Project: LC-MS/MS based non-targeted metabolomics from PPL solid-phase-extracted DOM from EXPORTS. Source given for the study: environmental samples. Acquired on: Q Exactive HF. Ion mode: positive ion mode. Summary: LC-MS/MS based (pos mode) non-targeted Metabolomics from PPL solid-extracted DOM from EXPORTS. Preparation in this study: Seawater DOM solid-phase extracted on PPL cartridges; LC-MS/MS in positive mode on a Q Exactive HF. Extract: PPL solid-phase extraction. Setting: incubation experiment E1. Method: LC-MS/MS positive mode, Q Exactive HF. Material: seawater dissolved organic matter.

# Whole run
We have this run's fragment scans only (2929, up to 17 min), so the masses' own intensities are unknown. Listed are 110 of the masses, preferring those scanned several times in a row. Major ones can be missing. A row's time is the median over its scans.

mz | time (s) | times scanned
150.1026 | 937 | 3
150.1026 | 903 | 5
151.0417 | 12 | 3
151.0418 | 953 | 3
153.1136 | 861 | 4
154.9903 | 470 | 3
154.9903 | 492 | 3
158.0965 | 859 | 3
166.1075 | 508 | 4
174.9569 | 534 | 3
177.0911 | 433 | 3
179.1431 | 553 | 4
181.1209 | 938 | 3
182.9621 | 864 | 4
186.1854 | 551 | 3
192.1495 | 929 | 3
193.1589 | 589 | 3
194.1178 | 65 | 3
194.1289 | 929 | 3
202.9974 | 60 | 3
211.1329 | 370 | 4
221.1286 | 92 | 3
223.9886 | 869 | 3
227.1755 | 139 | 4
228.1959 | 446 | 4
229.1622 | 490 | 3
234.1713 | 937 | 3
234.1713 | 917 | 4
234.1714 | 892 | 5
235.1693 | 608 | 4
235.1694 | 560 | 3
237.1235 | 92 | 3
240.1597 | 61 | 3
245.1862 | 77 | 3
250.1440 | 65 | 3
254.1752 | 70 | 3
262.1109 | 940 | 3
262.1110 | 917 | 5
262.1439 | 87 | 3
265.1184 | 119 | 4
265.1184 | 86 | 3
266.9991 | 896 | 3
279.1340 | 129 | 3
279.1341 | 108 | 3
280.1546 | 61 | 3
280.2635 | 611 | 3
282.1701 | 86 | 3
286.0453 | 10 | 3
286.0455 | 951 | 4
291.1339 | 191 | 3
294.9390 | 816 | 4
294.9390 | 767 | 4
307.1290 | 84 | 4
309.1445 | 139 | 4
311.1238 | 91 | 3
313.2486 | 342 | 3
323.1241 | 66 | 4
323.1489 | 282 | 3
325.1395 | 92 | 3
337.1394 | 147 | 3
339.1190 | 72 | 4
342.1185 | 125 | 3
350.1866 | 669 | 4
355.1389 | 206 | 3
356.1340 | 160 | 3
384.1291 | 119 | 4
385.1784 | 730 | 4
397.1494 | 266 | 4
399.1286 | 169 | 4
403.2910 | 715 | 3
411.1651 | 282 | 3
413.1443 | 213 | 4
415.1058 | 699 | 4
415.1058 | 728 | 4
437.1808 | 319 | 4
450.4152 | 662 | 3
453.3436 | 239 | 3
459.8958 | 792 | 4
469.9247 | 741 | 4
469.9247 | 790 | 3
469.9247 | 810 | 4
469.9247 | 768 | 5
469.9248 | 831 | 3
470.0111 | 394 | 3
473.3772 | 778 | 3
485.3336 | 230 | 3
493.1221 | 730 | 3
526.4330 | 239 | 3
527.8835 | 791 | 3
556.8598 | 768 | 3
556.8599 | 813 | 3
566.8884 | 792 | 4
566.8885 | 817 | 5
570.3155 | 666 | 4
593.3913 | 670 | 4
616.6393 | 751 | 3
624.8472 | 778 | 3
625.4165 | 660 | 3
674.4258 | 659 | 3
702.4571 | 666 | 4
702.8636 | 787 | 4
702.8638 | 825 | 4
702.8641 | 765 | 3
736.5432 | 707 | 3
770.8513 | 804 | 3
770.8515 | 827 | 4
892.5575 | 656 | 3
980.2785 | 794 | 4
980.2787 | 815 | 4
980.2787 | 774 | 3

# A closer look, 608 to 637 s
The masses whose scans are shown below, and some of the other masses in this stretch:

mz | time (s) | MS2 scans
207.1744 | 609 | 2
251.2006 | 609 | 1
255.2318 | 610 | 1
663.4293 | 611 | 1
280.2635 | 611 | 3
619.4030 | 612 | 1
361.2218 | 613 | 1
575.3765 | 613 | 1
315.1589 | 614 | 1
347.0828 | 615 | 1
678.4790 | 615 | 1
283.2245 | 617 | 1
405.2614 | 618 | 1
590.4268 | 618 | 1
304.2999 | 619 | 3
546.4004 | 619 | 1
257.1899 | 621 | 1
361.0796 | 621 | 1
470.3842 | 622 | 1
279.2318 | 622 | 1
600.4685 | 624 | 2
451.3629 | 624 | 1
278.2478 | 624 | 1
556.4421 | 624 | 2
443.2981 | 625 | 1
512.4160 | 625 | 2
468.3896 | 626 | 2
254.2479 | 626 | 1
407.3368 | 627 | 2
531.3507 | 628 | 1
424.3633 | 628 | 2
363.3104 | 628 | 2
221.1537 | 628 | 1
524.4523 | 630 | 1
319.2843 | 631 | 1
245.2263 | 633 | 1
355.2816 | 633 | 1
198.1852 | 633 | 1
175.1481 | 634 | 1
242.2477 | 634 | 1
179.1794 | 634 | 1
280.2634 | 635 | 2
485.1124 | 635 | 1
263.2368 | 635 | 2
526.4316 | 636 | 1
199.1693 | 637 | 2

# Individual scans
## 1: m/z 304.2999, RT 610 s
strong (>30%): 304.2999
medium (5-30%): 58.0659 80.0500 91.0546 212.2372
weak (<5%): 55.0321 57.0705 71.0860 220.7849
[M]+ of C21H38N; probably Benzododecinium, CCCCCCCCCCCC[N+](C)(C)Cc1ccccc1 or a near isomer. Confidence 0.70.
Assigned peaks:
- 304.2999 = C21H38N+ (precursor)
- 212.2372 = C14H30N+ (loss of C7H8)
- 91.0546 = C7H7+
- 80.0500 = C5H6N+
- 71.0860 = C5H11+
- 58.0659 = C3H8N+
- 57.0705 = C4H9+

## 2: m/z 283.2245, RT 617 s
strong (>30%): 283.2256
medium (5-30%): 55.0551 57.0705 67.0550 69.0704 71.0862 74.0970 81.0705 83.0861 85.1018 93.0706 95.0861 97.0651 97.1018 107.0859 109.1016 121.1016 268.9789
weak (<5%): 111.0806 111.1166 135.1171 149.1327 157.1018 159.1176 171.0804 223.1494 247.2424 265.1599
[M+Na]+ of C15H32O3; a weak lead is 2-(2-undecoxyethoxy)ethanol, CCCCCCCCCCCOCCOCCO or something close to it. Another ion of the same compound would help confirm this. Confidence 0.65.
Assigned peaks:
- 283.2256 = C15H32NaO3+ (precursor)
- 149.1327 = C11H17+
- 135.1171 = C10H15+
- 121.1016 = C9H13+
- 111.1166 = C8H15+
- 111.0806 = C7H11O+
- 109.1016 = C8H13+
- 107.0859 = C8H11+
- 97.1018 = C7H13+
- 97.0651 = C6H9O+
- 95.0861 = C7H11+
- 93.0706 = C7H9+
- 85.1018 = C6H13+
- 83.0861 = C6H11+
- 81.0705 = C6H9+
- 71.0862 = C5H11+
- 69.0704 = C5H9+
- 67.0550 = C5H7+
- 57.0705 = C4H9+
- 55.0551 = C4H7+

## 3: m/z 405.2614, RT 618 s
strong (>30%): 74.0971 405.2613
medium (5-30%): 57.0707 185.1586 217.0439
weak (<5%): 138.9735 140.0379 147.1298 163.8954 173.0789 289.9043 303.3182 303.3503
The ion is C22H38NaO5+. Another ion of the same compound would help confirm this.

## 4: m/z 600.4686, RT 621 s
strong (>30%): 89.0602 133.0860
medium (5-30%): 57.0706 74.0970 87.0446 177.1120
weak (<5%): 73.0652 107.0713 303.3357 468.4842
[M+NH4]+ of C30H62O10; probably Polidocanol, CCCCCCCCCCCCOCCOCCOCCOCCOCCOCCOCCOCCOCCO or a near isomer. Confidence 0.88. Likely class: Organooxygen compounds.
Assigned peaks:
- 177.1120 = C8H17O4+
- 133.0860 = C6H13O3+
- 89.0602 = C4H9O2+
- 87.0446 = C4H7O2+
- 57.0706 = C4H9+

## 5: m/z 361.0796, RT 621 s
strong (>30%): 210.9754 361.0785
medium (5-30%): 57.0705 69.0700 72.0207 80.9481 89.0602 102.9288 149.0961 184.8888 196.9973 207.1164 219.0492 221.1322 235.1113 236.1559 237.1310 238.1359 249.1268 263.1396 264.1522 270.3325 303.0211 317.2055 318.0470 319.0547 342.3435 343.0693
Precursor loses H2O to 343.0693. Small ions: 149.0961 C10H13O+, 89.0602 C4H9O2+, 69.0700 C5H9+.

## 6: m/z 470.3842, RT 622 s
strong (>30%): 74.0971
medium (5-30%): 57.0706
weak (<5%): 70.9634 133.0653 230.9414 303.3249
Candidate ion formulas, none certain: C27H52NO5+, score 0.68. The first would be C27H51NO5 as [M+H]+. Assuming C27H52NO5+: fragment formulas: 74.0971 C4H12N+, 57.0706 C4H9+.

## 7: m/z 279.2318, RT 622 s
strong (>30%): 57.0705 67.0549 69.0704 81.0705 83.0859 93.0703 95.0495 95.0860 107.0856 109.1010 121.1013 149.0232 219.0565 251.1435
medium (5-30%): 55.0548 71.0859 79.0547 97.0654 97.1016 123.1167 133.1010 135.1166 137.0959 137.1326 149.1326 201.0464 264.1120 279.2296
A weak lead: FA 18:2;O, C18H32O3, [M+H-H2O]+. Confidence 0.53.
Assigned peaks:
- 279.2296 = C18H31O2+ (precursor)
- 149.1326 = C11H17+
- 137.1326 = C10H17+
- 137.0959 = C9H13O+
- 135.1166 = C10H15+
- 133.1010 = C10H13+
- 123.1167 = C9H15+
- 121.1013 = C9H13+
- 109.1010 = C8H13+
- 107.0856 = C8H11+
- 97.1016 = C7H13+
- 97.0654 = C6H9O+
- 95.0860 = C7H11+
- 95.0495 = C6H7O+
- 93.0703 = C7H9+
- 83.0859 = C6H11+
- 81.0705 = C6H9+
- 79.0547 = C6H7+
- 71.0859 = C5H11+
- 69.0704 = C5H9+
- 67.0549 = C5H7+
- 57.0705 = C4H9+
- 55.0548 = C4H7+

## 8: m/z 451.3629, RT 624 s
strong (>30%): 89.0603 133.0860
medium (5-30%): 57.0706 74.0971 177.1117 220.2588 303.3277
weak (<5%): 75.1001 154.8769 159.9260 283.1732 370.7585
[M+H]+ of C24H50O7; a weak lead is Hexaethylene glycol monododecyl ether, CCCCCCCCCCCCOCCOCCOCCOCCOCCOCCO or something close to it. Confidence 0.62. Likely class: Organooxygen compounds.
Assigned peaks:
- 57.0706 = C4H9+

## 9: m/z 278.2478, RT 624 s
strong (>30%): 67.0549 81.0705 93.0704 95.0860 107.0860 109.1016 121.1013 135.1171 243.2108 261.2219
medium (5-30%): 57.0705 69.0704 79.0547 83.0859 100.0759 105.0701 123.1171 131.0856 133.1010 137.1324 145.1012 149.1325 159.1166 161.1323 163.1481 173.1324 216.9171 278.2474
Likely the lipid FA 18:3 amide (C18H31NO, [M+H]+). Confidence 0.73.
Assigned peaks:
- 278.2474 = C18H32NO+ (precursor)
- 261.2219 = C18H29O+ (loss of NH3)
- 243.2108 = C18H27+ (loss of H2O + NH3)
- 163.1481 = C12H19+
- 161.1323 = C12H17+
- 149.1325 = C11H17+
- 145.1012 = C11H13+
- 137.1324 = C10H17+
- 135.1171 = C10H15+
- 133.1010 = C10H13+
- 131.0856 = C10H11+
- 123.1171 = C9H15+
- 121.1013 = C9H13+
- 109.1016 = C8H13+
- 107.0860 = C8H11+
- 105.0701 = C8H9+
- 100.0759 = C5H10NO+
- 95.0860 = C7H11+
- 93.0704 = C7H9+
- 83.0859 = C6H11+
- 81.0705 = C6H9+
- 79.0547 = C6H7+
- 69.0704 = C5H9+
- 67.0549 = C5H7+
- 57.0705 = C4H9+

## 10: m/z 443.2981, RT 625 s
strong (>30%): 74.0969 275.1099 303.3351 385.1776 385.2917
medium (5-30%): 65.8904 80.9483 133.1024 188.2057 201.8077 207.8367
The ion is C22H44NaO7+. This scan alone may not settle the call.

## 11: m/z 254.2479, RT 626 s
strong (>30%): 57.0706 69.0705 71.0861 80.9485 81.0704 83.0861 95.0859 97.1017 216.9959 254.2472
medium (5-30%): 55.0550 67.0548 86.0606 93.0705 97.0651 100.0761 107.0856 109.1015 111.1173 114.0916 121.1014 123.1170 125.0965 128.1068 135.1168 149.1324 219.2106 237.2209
The ion is C16H32NO+. Confidence 1.00.
Assigned peaks:
- 254.2472 = C16H32NO+ (precursor)
- 219.2106 = C16H27+ (loss of H2O + NH3)
- 135.1168 = C10H15+
- 128.1068 = C7H14NO+
- 125.0965 = C8H13O+
- 123.1170 = C9H15+
- 121.1014 = C9H13+
- 114.0916 = C6H12NO+
- 111.1173 = C8H15+
- 109.1015 = C8H13+
- 107.0856 = C8H11+
- 100.0761 = C5H10NO+
- 97.1017 = C7H13+
- 97.0651 = C6H9O+
- 95.0859 = C7H11+
- 93.0705 = C7H9+
- 86.0606 = C4H8NO+
- 83.0861 = C6H11+
- 81.0704 = C6H9+
- 71.0861 = C5H11+
- 69.0705 = C5H9+
- 67.0548 = C5H7+
- 57.0706 = C4H9+
- 55.0550 = C4H7+

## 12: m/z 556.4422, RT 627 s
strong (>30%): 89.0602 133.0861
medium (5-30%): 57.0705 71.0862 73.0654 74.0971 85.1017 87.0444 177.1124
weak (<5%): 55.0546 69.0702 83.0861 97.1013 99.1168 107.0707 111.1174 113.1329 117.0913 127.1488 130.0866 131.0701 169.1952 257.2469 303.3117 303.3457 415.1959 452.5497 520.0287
[M+NH4]+ of C28H58O9; probably Octaethylene glycol monododecyl ether, CCCCCCCCCCCCOCCOCCOCCOCCOCCOCCOCCOCCO or a near isomer. Confidence 0.74.
Assigned peaks:
- 177.1124 = C8H17O4+
- 133.0861 = C6H13O3+
- 117.0913 = C6H13O2+
- 99.1168 = C7H15+
- 89.0602 = C4H9O2+
- 87.0444 = C4H7O2+
- 85.1017 = C6H13+
- 73.0654 = C4H9O+
- 71.0862 = C5H11+
- 57.0705 = C4H9+

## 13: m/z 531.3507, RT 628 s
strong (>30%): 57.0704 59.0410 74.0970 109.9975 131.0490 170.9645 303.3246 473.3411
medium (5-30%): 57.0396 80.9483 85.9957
Small ions: 74.0970 C4H12N+, 57.0704 C4H9+.

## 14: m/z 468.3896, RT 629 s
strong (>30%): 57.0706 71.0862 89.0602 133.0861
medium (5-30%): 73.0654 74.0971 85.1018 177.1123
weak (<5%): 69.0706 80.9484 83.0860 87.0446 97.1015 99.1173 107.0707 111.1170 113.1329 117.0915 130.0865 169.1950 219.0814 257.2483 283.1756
Elutes with scan 8, and together they fit one molecule, C24H50O7, as [M+H]+ there and [M+NH4]+ here. [M+NH4]+ of C24H50O7; a weak lead is Hexaethylene glycol monododecyl ether, CCCCCCCCCCCCOCCOCCOCCOCCOCCOCCO or something close to it. Confidence 0.56. Likely class: Organooxygen compounds.
Assigned peaks:
- 85.1018 = C6H13+
- 73.0654 = C4H9O+
- 71.0862 = C5H11+
- 57.0706 = C4H9+

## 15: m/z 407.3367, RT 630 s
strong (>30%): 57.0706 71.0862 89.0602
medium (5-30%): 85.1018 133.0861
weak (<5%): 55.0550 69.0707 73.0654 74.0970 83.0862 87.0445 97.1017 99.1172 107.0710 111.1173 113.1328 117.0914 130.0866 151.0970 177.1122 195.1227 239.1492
Laureth-5, C22H46O6, [M+H]+, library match (level 2). SMILES O(CCO)CCOCCOCCOCCOCCCCCCCCCCCC The spectrum does not place double bonds or branches.
Assigned peaks:
- 239.1492 = C10H23O6+
- 195.1227 = C8H19O5+
- 151.0970 = C6H15O4+
- 117.0914 = C6H13O2+
- 113.1328 = C8H17+
- 111.1173 = C8H15+
- 99.1172 = C7H15+
- 97.1017 = C7H13+
- 87.0445 = C4H7O2+
- 85.1018 = C6H13+
- 83.0862 = C6H11+
- 73.0654 = C4H9O+
- 71.0862 = C5H11+
- 69.0707 = C5H9+
- 57.0706 = C4H9+

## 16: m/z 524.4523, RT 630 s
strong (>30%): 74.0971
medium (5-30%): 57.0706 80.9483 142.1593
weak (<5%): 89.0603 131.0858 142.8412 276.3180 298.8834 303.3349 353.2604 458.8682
Small ions: 142.1593 C9H20N+, 74.0971 C4H12N+.

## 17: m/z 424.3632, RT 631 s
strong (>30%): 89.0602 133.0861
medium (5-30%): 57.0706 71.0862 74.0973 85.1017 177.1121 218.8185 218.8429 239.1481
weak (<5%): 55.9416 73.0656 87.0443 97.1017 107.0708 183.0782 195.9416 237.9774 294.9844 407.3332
Comes out with scan 15, and the two masses fit one molecule, C22H46O6, as [M+H]+ there and [M+NH4]+ here. [M+NH4]+ of C22H46O6; a weak lead is Laureth-5, CCCCCCCCCCCCOCCOCCOCCOCCOCCO or something close to it. Confidence 0.68. Likely class: Organooxygen compounds.
Assigned peaks:
- 87.0443 = C4H7O2+
- 85.1017 = C6H13+
- 73.0656 = C4H9O+
- 71.0862 = C5H11+
- 57.0706 = C4H9+

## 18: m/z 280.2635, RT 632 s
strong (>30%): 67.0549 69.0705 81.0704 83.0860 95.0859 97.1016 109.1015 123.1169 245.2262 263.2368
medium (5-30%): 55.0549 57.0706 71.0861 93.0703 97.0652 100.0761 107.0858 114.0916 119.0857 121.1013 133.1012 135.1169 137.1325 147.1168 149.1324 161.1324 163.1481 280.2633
A weak lead: FA 18:2 amide, C18H33NO, [M+H]+. Confidence 0.66.
Assigned peaks:
- 280.2633 = C18H34NO+ (precursor)
- 263.2368 = C18H31O+ (loss of NH3)
- 245.2262 = C18H29+ (loss of H2O + NH3)
- 163.1481 = C12H19+
- 149.1324 = C11H17+
- 147.1168 = C11H15+
- 137.1325 = C10H17+
- 135.1169 = C10H15+
- 133.1012 = C10H13+
- 123.1169 = C9H15+
- 121.1013 = C9H13+
- 119.0857 = C9H11+
- 114.0916 = C6H12NO+
- 109.1015 = C8H13+
- 107.0858 = C8H11+
- 100.0761 = C5H10NO+
- 97.1016 = C7H13+
- 97.0652 = C6H9O+
- 95.0859 = C7H11+
- 93.0703 = C7H9+
- 83.0860 = C6H11+
- 81.0704 = C6H9+
- 71.0861 = C5H11+
- 69.0705 = C5H9+
- 67.0549 = C5H7+
- 57.0706 = C4H9+
- 55.0549 = C4H7+

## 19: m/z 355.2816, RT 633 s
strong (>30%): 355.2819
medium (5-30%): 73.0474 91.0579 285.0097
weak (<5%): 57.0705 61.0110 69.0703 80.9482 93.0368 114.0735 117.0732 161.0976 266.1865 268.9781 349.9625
Reads as siloxane background ion. Confidence 0.95.

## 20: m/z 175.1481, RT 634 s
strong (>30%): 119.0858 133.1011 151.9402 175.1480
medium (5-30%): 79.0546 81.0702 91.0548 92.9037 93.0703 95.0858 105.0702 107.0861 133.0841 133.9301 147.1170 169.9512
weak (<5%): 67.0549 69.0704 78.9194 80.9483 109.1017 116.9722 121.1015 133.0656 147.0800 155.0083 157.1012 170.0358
The ion is C13H19+. Confidence 1.00.
Assigned peaks:
- 175.1480 = C13H19+ (precursor)
- 147.1170 = C11H15+ (loss of C2H4)
- 133.1011 = C10H13+ (loss of C3H6)
- 121.1015 = C9H13+ (loss of C4H6)
- 119.0858 = C9H11+ (loss of C4H8)
- 109.1017 = C8H13+ (loss of C5H6)
- 107.0861 = C8H11+ (loss of C5H8)
- 105.0702 = C8H9+ (loss of C5H10)
- 95.0858 = C7H11+ (loss of C6H8)
- 93.0703 = C7H9+ (loss of C6H10)
- 91.0548 = C7H7+ (loss of C6H12)
- 81.0702 = C6H9+ (loss of C7H10)
- 79.0546 = C6H7+ (loss of C7H12)
- 69.0704 = C5H9+
- 67.0549 = C5H7+

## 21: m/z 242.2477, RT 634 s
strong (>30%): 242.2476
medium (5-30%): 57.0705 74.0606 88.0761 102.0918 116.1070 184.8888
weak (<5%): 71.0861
[M+H]+ of C15H31NO; a weak lead is Pentadecanamide, CCCCCCCCCCCCCCC(N)=O or something close to it. Confidence 0.52. Likely class: Fatty Acyls.
Possible structures for C15H31NO [M+H]+ (probability):
- Pentadecanamide, CCCCCCCCCCCCCCC(N)=O, p=29%
- none of these, p=71%
Assigned peaks:
- 242.2476 = C15H32NO+ (precursor)
- 116.1070 = C6H14NO+
- 102.0918 = C5H12NO+
- 88.0761 = C4H10NO+
- 74.0606 = C3H8NO+
- 71.0861 = C5H11+
- 57.0705 = C4H9+

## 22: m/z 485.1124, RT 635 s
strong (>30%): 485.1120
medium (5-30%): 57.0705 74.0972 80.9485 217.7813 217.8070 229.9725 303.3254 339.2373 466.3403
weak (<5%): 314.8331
Tentative composition C23H21F3N2NaO3S+. Another ion of the same compound would help confirm this.

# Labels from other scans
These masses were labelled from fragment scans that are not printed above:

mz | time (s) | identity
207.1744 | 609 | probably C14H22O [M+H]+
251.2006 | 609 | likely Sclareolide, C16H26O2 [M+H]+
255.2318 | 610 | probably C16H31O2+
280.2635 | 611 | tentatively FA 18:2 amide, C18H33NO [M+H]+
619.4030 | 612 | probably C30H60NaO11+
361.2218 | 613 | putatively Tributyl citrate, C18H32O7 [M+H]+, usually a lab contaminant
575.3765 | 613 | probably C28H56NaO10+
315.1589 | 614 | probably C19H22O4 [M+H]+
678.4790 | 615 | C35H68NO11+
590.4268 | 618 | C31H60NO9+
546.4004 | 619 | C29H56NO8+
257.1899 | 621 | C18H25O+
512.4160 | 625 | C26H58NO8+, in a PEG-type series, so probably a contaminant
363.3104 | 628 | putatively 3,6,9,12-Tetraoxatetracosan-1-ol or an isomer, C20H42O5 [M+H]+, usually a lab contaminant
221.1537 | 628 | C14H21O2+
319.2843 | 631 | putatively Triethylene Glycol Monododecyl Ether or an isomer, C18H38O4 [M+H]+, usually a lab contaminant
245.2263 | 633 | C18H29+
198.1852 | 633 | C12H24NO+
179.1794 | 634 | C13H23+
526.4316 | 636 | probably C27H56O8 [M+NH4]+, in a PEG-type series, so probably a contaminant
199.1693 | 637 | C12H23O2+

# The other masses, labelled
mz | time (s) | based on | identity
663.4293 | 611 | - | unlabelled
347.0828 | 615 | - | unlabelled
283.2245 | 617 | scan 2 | tentatively 2-(2-undecoxyethoxy)ethanol or an isomer, C15H32O3 [M+Na]+, usually a lab contaminant
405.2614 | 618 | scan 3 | probably C22H38NaO5+
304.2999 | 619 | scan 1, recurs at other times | likely Benzododecinium or an isomer, C21H38N [M]+, usually a lab contaminant (perhaps background, or a peak's tail)
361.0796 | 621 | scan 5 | unlabelled
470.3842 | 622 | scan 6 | unlabelled
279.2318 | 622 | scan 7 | tentatively FA 18:2;O, C18H32O3 [M+H-H2O]+
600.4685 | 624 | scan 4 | likely Polidocanol or an isomer, C30H62O10 [M+NH4]+, usually a lab contaminant
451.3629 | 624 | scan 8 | tentatively Hexaethylene glycol monododecyl ether or an isomer, C24H50O7 [M+H]+, usually a lab contaminant
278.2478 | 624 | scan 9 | likely FA 18:3 amide, C18H31NO [M+H]+
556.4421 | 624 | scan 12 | likely Octaethylene glycol monododecyl ether or an isomer, C28H58O9 [M+NH4]+, usually a lab contaminant
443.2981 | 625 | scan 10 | probably C22H44NaO7+
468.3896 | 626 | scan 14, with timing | probably [M+NH4]+ of the molecule that gives 451.3629 (tentatively Hexaethylene glycol monododecyl ether or an isomer), usually a lab contaminant
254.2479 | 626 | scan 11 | C16H32NO+
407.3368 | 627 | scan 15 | putatively Laureth-5 or an isomer, C22H46O6 [M+H]+, usually a lab contaminant
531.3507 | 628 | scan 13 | unlabelled
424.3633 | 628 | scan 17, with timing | probably [M+NH4]+ of the molecule that gives 407.3368 (putatively Laureth-5 or an isomer), usually a lab contaminant
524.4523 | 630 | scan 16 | unlabelled
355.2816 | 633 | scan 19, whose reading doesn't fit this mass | unlabelled
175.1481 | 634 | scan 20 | C13H19+
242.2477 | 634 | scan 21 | tentatively Pentadecanamide or an isomer, C15H31NO [M+H]+
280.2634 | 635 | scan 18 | tentatively FA 18:2 amide, C18H33NO [M+H]+
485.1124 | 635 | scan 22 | tentatively C23H21F3N2NaO3S+
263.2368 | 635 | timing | probably [M+H-NH3]+ of the molecule that gives 280.2634 (tentatively FA 18:2 amide)

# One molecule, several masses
- At 624 s, 2 masses probably come from one molecule, tentatively Hexaethylene glycol monododecyl ether or an isomer (C24H50O7), usually a lab contaminant: 451.3629 [M+H]+ and 468.3896 [M+NH4]+.
- At 627 s, 2 masses probably come from one molecule, putatively Laureth-5 or an isomer (C22H46O6), usually a lab contaminant: 407.3368 [M+H]+ and 424.3633 [M+NH4]+.
- At 635 s, 2 masses probably come from one molecule, tentatively FA 18:2 amide (C18H33NO): 280.2634 [M+H]+ and 263.2368 [M+H-NH3]+.